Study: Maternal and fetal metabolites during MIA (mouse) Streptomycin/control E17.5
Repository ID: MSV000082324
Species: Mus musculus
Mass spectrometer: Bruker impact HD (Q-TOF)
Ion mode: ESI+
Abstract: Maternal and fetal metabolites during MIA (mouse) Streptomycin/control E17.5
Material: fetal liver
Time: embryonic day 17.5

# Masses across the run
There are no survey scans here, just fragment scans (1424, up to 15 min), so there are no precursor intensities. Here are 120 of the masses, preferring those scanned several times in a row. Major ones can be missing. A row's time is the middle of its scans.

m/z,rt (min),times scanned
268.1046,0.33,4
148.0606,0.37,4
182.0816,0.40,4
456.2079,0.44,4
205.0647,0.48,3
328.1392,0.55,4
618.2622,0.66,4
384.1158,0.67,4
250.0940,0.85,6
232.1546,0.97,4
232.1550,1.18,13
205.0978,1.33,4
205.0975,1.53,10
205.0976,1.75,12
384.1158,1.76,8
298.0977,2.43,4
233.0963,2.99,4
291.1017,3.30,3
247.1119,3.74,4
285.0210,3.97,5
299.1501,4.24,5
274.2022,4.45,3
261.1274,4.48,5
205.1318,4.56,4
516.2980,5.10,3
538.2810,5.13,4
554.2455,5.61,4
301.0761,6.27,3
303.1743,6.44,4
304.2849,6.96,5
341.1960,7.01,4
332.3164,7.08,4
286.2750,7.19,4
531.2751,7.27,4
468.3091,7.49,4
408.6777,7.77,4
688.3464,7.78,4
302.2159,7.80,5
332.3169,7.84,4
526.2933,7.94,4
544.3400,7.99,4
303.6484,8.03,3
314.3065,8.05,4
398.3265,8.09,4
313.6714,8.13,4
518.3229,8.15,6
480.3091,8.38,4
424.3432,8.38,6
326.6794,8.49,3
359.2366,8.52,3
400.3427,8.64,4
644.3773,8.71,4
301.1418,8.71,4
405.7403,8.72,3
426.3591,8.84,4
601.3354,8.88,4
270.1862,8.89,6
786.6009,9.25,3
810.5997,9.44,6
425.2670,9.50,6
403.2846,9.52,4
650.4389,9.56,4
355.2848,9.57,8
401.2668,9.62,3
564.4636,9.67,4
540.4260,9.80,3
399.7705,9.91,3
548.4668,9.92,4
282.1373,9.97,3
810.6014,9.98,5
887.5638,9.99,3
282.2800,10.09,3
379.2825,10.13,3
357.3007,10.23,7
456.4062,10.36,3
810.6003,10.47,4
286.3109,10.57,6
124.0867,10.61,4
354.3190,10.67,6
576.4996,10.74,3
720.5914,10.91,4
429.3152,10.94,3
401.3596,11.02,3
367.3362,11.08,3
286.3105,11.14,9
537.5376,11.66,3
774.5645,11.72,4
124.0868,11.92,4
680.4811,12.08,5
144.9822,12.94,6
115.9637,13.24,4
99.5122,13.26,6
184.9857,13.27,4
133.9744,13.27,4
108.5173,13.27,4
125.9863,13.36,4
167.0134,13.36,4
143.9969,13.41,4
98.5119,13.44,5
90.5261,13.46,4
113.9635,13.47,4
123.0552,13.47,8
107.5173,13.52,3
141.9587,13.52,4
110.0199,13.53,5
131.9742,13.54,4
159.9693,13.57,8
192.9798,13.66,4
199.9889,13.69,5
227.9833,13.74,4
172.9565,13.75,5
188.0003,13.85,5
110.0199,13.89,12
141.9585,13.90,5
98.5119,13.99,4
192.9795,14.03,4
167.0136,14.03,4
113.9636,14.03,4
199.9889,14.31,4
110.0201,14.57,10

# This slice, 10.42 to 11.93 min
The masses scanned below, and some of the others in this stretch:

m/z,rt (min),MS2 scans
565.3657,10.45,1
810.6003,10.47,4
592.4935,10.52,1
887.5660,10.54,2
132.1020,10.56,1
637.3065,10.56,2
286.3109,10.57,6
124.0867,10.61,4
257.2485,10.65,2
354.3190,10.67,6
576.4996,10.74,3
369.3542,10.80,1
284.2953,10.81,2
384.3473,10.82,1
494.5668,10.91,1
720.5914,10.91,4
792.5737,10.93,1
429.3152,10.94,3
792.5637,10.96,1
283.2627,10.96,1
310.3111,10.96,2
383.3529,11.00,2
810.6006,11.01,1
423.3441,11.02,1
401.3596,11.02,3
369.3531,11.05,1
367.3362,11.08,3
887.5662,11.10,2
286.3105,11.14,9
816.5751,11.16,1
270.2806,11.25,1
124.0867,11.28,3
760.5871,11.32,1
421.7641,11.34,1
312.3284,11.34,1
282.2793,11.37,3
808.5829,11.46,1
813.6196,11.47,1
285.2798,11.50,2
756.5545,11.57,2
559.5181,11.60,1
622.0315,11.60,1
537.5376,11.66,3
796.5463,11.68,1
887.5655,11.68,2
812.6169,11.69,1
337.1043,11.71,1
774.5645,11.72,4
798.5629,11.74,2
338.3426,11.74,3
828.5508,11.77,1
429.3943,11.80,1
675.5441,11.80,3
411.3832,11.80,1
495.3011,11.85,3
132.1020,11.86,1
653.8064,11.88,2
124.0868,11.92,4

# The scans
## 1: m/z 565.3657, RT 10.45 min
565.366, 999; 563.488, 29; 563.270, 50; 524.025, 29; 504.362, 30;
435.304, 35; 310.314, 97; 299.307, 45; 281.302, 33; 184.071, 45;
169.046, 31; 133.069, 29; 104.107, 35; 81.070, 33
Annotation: Fragments with one fitting formula: 104.107 C5H14NO+, 81.070 C6H9+. Possible markers: 104.107 (choline). No confident formula. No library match.

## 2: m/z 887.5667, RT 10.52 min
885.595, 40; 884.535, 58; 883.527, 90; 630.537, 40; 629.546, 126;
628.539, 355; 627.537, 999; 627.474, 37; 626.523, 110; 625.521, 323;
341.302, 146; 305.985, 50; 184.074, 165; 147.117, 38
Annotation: Ion C47H84O13P+, likely [M+H]+ of C47H83O13P; structure open.
Assigned peaks: 627.537 = C41H71O4+

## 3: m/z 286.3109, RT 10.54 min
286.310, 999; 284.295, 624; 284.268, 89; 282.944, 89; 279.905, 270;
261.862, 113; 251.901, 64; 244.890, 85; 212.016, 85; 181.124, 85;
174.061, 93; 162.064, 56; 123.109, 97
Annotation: Ion formula probably C18H40NO+.

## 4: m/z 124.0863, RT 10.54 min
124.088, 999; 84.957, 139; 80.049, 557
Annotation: Ion C6H10N3+, likely [M+H]+ of C6H9N3; structure open.
Assigned peaks: 80.049 = C5H6N+; 124.088 = C6H10N3+ precursor

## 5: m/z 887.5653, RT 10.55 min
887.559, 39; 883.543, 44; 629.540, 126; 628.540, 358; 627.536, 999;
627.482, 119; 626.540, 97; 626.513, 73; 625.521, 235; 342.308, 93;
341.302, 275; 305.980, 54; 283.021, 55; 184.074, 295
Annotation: Ion C47H84O13P+, likely [M+H]+ of C47H83O13P; structure open.
Assigned peaks: 283.021 = C8H12O9P+; 341.302 = C21H41O3+; 627.482 = C36H67O8+; 627.536 = C41H71O4+; 887.559 = C47H84O13P+ precursor

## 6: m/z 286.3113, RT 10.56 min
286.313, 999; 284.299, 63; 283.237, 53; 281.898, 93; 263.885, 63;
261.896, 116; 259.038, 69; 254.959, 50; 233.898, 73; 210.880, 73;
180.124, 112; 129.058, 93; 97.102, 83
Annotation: Ion formula probably C18H40NO+. This scan alone may not settle the call.

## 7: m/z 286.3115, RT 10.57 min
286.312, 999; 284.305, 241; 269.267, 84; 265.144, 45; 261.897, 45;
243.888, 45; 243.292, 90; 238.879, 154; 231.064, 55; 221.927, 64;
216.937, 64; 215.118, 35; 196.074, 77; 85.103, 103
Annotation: Ion formula probably C18H40NO+. This scan alone may not settle the call.

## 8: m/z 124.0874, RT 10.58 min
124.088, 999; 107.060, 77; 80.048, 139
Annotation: Ion C6H10N3+, likely [M+H]+ of C6H9N3; structure open. This scan alone may not settle the call.
Assigned peaks: 80.048 = C5H6N+; 107.060 = C6H7N2+; 124.088 = C6H10N3+ precursor

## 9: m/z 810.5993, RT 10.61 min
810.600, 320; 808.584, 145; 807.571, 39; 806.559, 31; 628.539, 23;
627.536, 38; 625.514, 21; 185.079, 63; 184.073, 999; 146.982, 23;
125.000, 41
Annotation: Ion C46H85NO8P+, likely [M+H]+ of C46H84NO8P; structure open.
Assigned peaks: 125.000 = C2H6O4P+; 184.073 = C5H15NO4P+; 810.600 = C46H85NO8P+ precursor

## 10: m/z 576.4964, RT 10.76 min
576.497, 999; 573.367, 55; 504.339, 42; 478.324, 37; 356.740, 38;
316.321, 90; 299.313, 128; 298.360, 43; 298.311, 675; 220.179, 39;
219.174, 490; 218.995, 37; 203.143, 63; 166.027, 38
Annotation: Formula candidates: C36H66NO4+, score 0.36. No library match.

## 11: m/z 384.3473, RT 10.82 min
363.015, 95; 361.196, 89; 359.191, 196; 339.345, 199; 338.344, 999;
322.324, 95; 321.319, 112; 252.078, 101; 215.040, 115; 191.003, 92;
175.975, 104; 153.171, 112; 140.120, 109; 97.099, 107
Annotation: The ion is C23H46NO3+.
Assigned peaks: 338.344 = C22H44NO+

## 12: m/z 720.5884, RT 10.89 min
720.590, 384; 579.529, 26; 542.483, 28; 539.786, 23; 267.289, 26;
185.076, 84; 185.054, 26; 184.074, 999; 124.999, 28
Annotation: ether phosphatidylcholine; PC O-32:0; C40H82NO7P; [M+H]+.
Assigned peaks: 184.074 = C5H15NO4P+; 720.590 = C40H83NO7P+ precursor

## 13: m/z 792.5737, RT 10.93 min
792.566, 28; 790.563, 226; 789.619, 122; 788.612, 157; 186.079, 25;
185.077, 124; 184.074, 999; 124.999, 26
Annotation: No confident formula. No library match. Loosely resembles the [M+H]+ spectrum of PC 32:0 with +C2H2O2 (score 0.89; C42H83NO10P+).

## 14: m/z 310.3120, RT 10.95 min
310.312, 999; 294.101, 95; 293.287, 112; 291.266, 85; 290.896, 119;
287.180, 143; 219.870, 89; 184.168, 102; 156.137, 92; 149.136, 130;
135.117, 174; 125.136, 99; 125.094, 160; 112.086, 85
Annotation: Ion formula probably C20H40NO+.

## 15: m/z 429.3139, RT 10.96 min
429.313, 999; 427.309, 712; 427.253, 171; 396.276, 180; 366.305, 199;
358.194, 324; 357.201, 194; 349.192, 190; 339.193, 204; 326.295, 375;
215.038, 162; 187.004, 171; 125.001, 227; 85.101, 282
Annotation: Fragments with one fitting formula: 85.101 C6H13+. No confident formula. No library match.

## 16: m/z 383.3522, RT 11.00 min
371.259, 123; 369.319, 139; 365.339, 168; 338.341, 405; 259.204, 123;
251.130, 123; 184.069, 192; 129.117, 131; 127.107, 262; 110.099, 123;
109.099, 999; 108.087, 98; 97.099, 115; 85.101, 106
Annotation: The ion is C24H47O3+. This scan alone may not settle the call. Some main peaks are unassigned, so the spectrum may be mixed.

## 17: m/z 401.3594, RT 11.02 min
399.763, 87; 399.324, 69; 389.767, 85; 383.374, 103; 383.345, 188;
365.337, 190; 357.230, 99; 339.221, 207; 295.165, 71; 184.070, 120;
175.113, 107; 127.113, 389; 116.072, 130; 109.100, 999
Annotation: Ion formula probably C24H49O4+. This scan alone may not settle the call.
Assigned peaks: 109.100 = C8H13+; 127.113 = C8H15O+

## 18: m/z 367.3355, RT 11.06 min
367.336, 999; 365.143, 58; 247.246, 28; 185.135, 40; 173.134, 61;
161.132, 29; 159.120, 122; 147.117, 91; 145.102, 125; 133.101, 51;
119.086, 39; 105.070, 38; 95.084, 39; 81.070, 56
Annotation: The ion is C27H43+.
Assigned peaks: 81.070 = C6H9+; 95.084 = C7H11+; 105.070 = C8H9+; 119.086 = C9H11+; 133.101 = C10H13+; 145.102 = C11H13+; 147.117 = C11H15+; 161.132 = C12H17+; 367.336 = C27H43+ precursor

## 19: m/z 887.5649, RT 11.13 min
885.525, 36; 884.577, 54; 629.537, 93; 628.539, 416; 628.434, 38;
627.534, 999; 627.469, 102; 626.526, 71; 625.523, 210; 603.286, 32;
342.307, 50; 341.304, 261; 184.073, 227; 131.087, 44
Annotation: Ion C47H84O13P+, likely [M+H]+ of C47H83O13P; structure open.
Assigned peaks: 131.087 = C10H11+; 341.304 = C21H41O3+; 625.523 = C41H69O4+; 627.534 = C41H71O4+

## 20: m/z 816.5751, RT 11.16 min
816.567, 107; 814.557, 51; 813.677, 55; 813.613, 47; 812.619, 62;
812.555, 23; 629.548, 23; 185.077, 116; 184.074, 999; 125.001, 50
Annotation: A weak lead: PC 36:3;O2, C44H82NO10P, [M+H]+.
Assigned peaks: 125.001 = C2H6O4P+; 184.074 = C5H15NO4P+; 816.567 = C44H83NO10P+ precursor

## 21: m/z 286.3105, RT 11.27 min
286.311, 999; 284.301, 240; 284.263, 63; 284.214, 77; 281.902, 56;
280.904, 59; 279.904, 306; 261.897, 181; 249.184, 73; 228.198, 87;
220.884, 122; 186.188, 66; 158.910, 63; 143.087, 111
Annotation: Ion formula probably C18H40NO+. This scan alone may not settle the call.

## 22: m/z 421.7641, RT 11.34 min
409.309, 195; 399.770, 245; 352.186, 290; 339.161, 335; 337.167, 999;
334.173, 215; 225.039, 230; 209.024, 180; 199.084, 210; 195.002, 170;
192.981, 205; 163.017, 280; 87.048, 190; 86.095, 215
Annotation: Fragments with one fitting formula: 86.095 C5H12N+. No confident formula. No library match.

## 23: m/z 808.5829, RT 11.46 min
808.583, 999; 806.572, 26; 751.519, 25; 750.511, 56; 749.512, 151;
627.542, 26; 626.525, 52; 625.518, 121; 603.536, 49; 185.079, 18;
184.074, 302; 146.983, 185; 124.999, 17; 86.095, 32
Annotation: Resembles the [M+Na]+ spectrum of PC 36:1 (m/z 810.5983); the precursor differs by -H2. Likely C44H84NO8P, observed as [M+Na]+. The scaffold is a hypothesis.
Assigned peaks: 749.512 = C41H75NaO8P+; 808.583 = C44H84NNaO8P+ precursor

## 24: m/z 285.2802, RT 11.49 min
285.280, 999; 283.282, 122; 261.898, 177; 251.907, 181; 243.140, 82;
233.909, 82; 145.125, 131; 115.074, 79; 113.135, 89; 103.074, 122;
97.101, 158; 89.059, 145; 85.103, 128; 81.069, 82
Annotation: Ion formula probably C18H37O2+. This scan alone may not settle the call.

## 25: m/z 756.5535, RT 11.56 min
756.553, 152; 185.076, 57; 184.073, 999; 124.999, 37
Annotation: Ion C42H79NO8P+, likely [M+H]+ of C42H78NO8P; structure open.
Assigned peaks: 184.073 = C5H15NO4P+; 756.553 = C42H79NO8P+ precursor

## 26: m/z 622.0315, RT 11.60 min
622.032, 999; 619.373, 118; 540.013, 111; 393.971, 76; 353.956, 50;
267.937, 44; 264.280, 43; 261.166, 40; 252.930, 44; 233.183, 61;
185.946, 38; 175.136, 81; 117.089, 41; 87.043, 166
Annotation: Fragments with one fitting formula: 87.043 C4H7O2+. No confident formula. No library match.

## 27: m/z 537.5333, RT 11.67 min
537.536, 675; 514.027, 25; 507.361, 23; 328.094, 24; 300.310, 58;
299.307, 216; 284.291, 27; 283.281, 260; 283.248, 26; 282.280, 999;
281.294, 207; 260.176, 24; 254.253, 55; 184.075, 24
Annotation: Ion C34H69N2O2+, likely [M+H]+ of C34H68N2O2; structure open. Class: Fatty Acyls.
Structure candidates for C34H68N2O2 [M+H]+, most likely first: N-[2-(hexadecanoylamino)ethyl]hexadecanamide, CCCCCCCCCCCCCCCC(=O)NCCNC(=O)CCCCCCCCCCCCCCC (0.38); other (0.62)
Assigned peaks: 281.294 = C18H37N2+; 282.280 = C18H36NO+; 299.307 = C18H39N2O+; 537.536 = C34H69N2O2+ precursor

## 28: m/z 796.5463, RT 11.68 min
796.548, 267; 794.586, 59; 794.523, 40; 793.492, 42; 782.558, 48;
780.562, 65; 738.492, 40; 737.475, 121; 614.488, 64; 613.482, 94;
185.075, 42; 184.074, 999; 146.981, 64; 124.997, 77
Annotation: The ion is C42H80NNaO9P+. This ion alone may not settle the call.
Assigned peaks: 146.981 = C2H5NaO4P+; 737.475 = C39H71NaO9P+; 796.548 = C42H80NNaO9P+ precursor

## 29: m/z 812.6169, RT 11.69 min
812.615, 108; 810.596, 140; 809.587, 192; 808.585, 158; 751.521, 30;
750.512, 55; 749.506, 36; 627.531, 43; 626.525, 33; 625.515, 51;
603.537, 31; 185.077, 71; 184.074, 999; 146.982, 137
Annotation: Ion C46H87NO8P+, likely [M+H]+ of C46H86NO8P; structure open.
Assigned peaks: 184.074 = C5H15NO4P+; 625.515 = C34H74O7P+; 627.531 = C41H71O4+; 812.615 = C46H87NO8P+ precursor

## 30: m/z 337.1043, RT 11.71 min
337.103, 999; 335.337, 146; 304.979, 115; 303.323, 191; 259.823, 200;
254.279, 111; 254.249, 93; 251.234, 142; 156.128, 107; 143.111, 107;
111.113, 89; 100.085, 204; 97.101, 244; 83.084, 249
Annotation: Fragments with one fitting formula: 97.101 C7H13+, 83.084 C6H11+. No confident formula. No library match.

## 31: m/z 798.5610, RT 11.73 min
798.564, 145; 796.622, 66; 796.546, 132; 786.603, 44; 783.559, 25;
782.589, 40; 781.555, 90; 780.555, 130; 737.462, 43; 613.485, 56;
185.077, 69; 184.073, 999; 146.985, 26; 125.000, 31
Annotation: Likely the lipid PC 36:4;O (C44H80NO9P, [M+H]+).
Assigned peaks: 184.073 = C5H15NO4P+; 613.485 = C39H65O5+; 780.555 = C44H79NO8P+; 798.564 = C44H81NO9P+ precursor

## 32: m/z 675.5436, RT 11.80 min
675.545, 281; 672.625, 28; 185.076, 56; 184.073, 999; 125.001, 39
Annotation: SM 32:1;O2, C37H75N2O6P, [M+H]+; sphingomyelin by its class-specific fragments.
Assigned peaks: 184.073 = C5H15NO4P+; 675.545 = C37H76N2O6P+ precursor

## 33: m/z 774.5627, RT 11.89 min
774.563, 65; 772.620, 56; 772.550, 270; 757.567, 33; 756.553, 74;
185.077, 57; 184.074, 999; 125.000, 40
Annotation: Ion C42H81NO9P+, likely [M+H]+ of C42H80NO9P; structure open.
Assigned peaks: 756.553 = C42H79NO8P+; 774.563 = C42H81NO9P+ precursor

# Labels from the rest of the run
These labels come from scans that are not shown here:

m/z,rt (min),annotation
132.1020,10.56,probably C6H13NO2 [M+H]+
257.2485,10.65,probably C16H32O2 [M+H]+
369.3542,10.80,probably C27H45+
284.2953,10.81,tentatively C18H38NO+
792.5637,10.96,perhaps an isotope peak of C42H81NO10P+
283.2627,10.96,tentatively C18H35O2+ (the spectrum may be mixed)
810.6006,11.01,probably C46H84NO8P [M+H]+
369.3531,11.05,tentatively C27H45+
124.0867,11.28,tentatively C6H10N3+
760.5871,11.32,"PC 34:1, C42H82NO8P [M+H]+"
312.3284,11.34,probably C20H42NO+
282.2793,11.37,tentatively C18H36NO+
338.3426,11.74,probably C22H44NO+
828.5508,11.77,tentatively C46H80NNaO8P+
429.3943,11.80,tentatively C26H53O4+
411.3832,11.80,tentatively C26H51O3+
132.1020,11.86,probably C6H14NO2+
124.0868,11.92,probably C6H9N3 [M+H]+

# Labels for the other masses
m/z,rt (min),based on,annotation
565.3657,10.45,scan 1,not assigned
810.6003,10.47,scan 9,probably C46H84NO8P [M+H]+
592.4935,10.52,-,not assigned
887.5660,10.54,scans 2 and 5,probably C47H83O13P [M+H]+
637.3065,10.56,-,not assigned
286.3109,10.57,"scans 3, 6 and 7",tentatively C18H40NO+
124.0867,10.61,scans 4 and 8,probably C6H9N3 [M+H]+
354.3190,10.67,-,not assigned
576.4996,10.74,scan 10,not assigned
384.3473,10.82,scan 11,C23H46NO3+
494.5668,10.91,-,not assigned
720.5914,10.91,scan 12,"PC O-32:0, C40H82NO7P [M+H]+"
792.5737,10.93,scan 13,not assigned
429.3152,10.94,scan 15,not assigned
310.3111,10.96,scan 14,tentatively C20H40NO+
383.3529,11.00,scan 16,probably C24H47O3+ (the spectrum may be mixed)
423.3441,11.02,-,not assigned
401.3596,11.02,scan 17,tentatively C24H49O4+
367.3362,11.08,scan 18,C27H43+
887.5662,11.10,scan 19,probably C47H83O13P [M+H]+
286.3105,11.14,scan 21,tentatively C18H40NO+
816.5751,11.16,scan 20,"tentatively PC 36:3;O2, C44H82NO10P [M+H]+"
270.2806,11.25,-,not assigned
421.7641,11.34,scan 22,not assigned
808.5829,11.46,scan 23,probably C44H84NO8P [M+Na]+
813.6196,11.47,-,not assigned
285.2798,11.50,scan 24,tentatively C18H37O2+
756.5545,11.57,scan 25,probably C42H78NO8P [M+H]+
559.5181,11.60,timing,probably [M+Na]+ of the molecule that gives 537.5376 (C34H68N2O2)
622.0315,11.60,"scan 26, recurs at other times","not assigned (perhaps background, or a peak's tail)"
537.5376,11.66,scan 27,probably C34H68N2O2 [M+H]+
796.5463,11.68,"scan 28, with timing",probably [M+Na]+ of the molecule that gives 774.5645 (C42H80NO9P)
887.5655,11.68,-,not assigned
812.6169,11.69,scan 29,probably C46H86NO8P [M+H]+
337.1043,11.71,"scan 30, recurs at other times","not assigned (perhaps background, or a peak's tail)"
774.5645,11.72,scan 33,probably C42H80NO9P [M+H]+
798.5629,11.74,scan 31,"likely PC 36:4;O, C44H80NO9P [M+H]+"
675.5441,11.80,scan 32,"SM 32:1;O2, C37H75N2O6P [M+H]+"
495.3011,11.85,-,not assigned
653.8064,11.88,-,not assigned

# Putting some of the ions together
- At 11.66 min, 2 masses probably come from one molecule, C34H68N2O2: 537.5376 [M+H]+ and 559.5181 [M+Na]+.
- At 11.72 min, 2 masses probably come from one molecule, C42H80NO9P: 774.5645 [M+H]+ and 796.5463 [M+Na]+.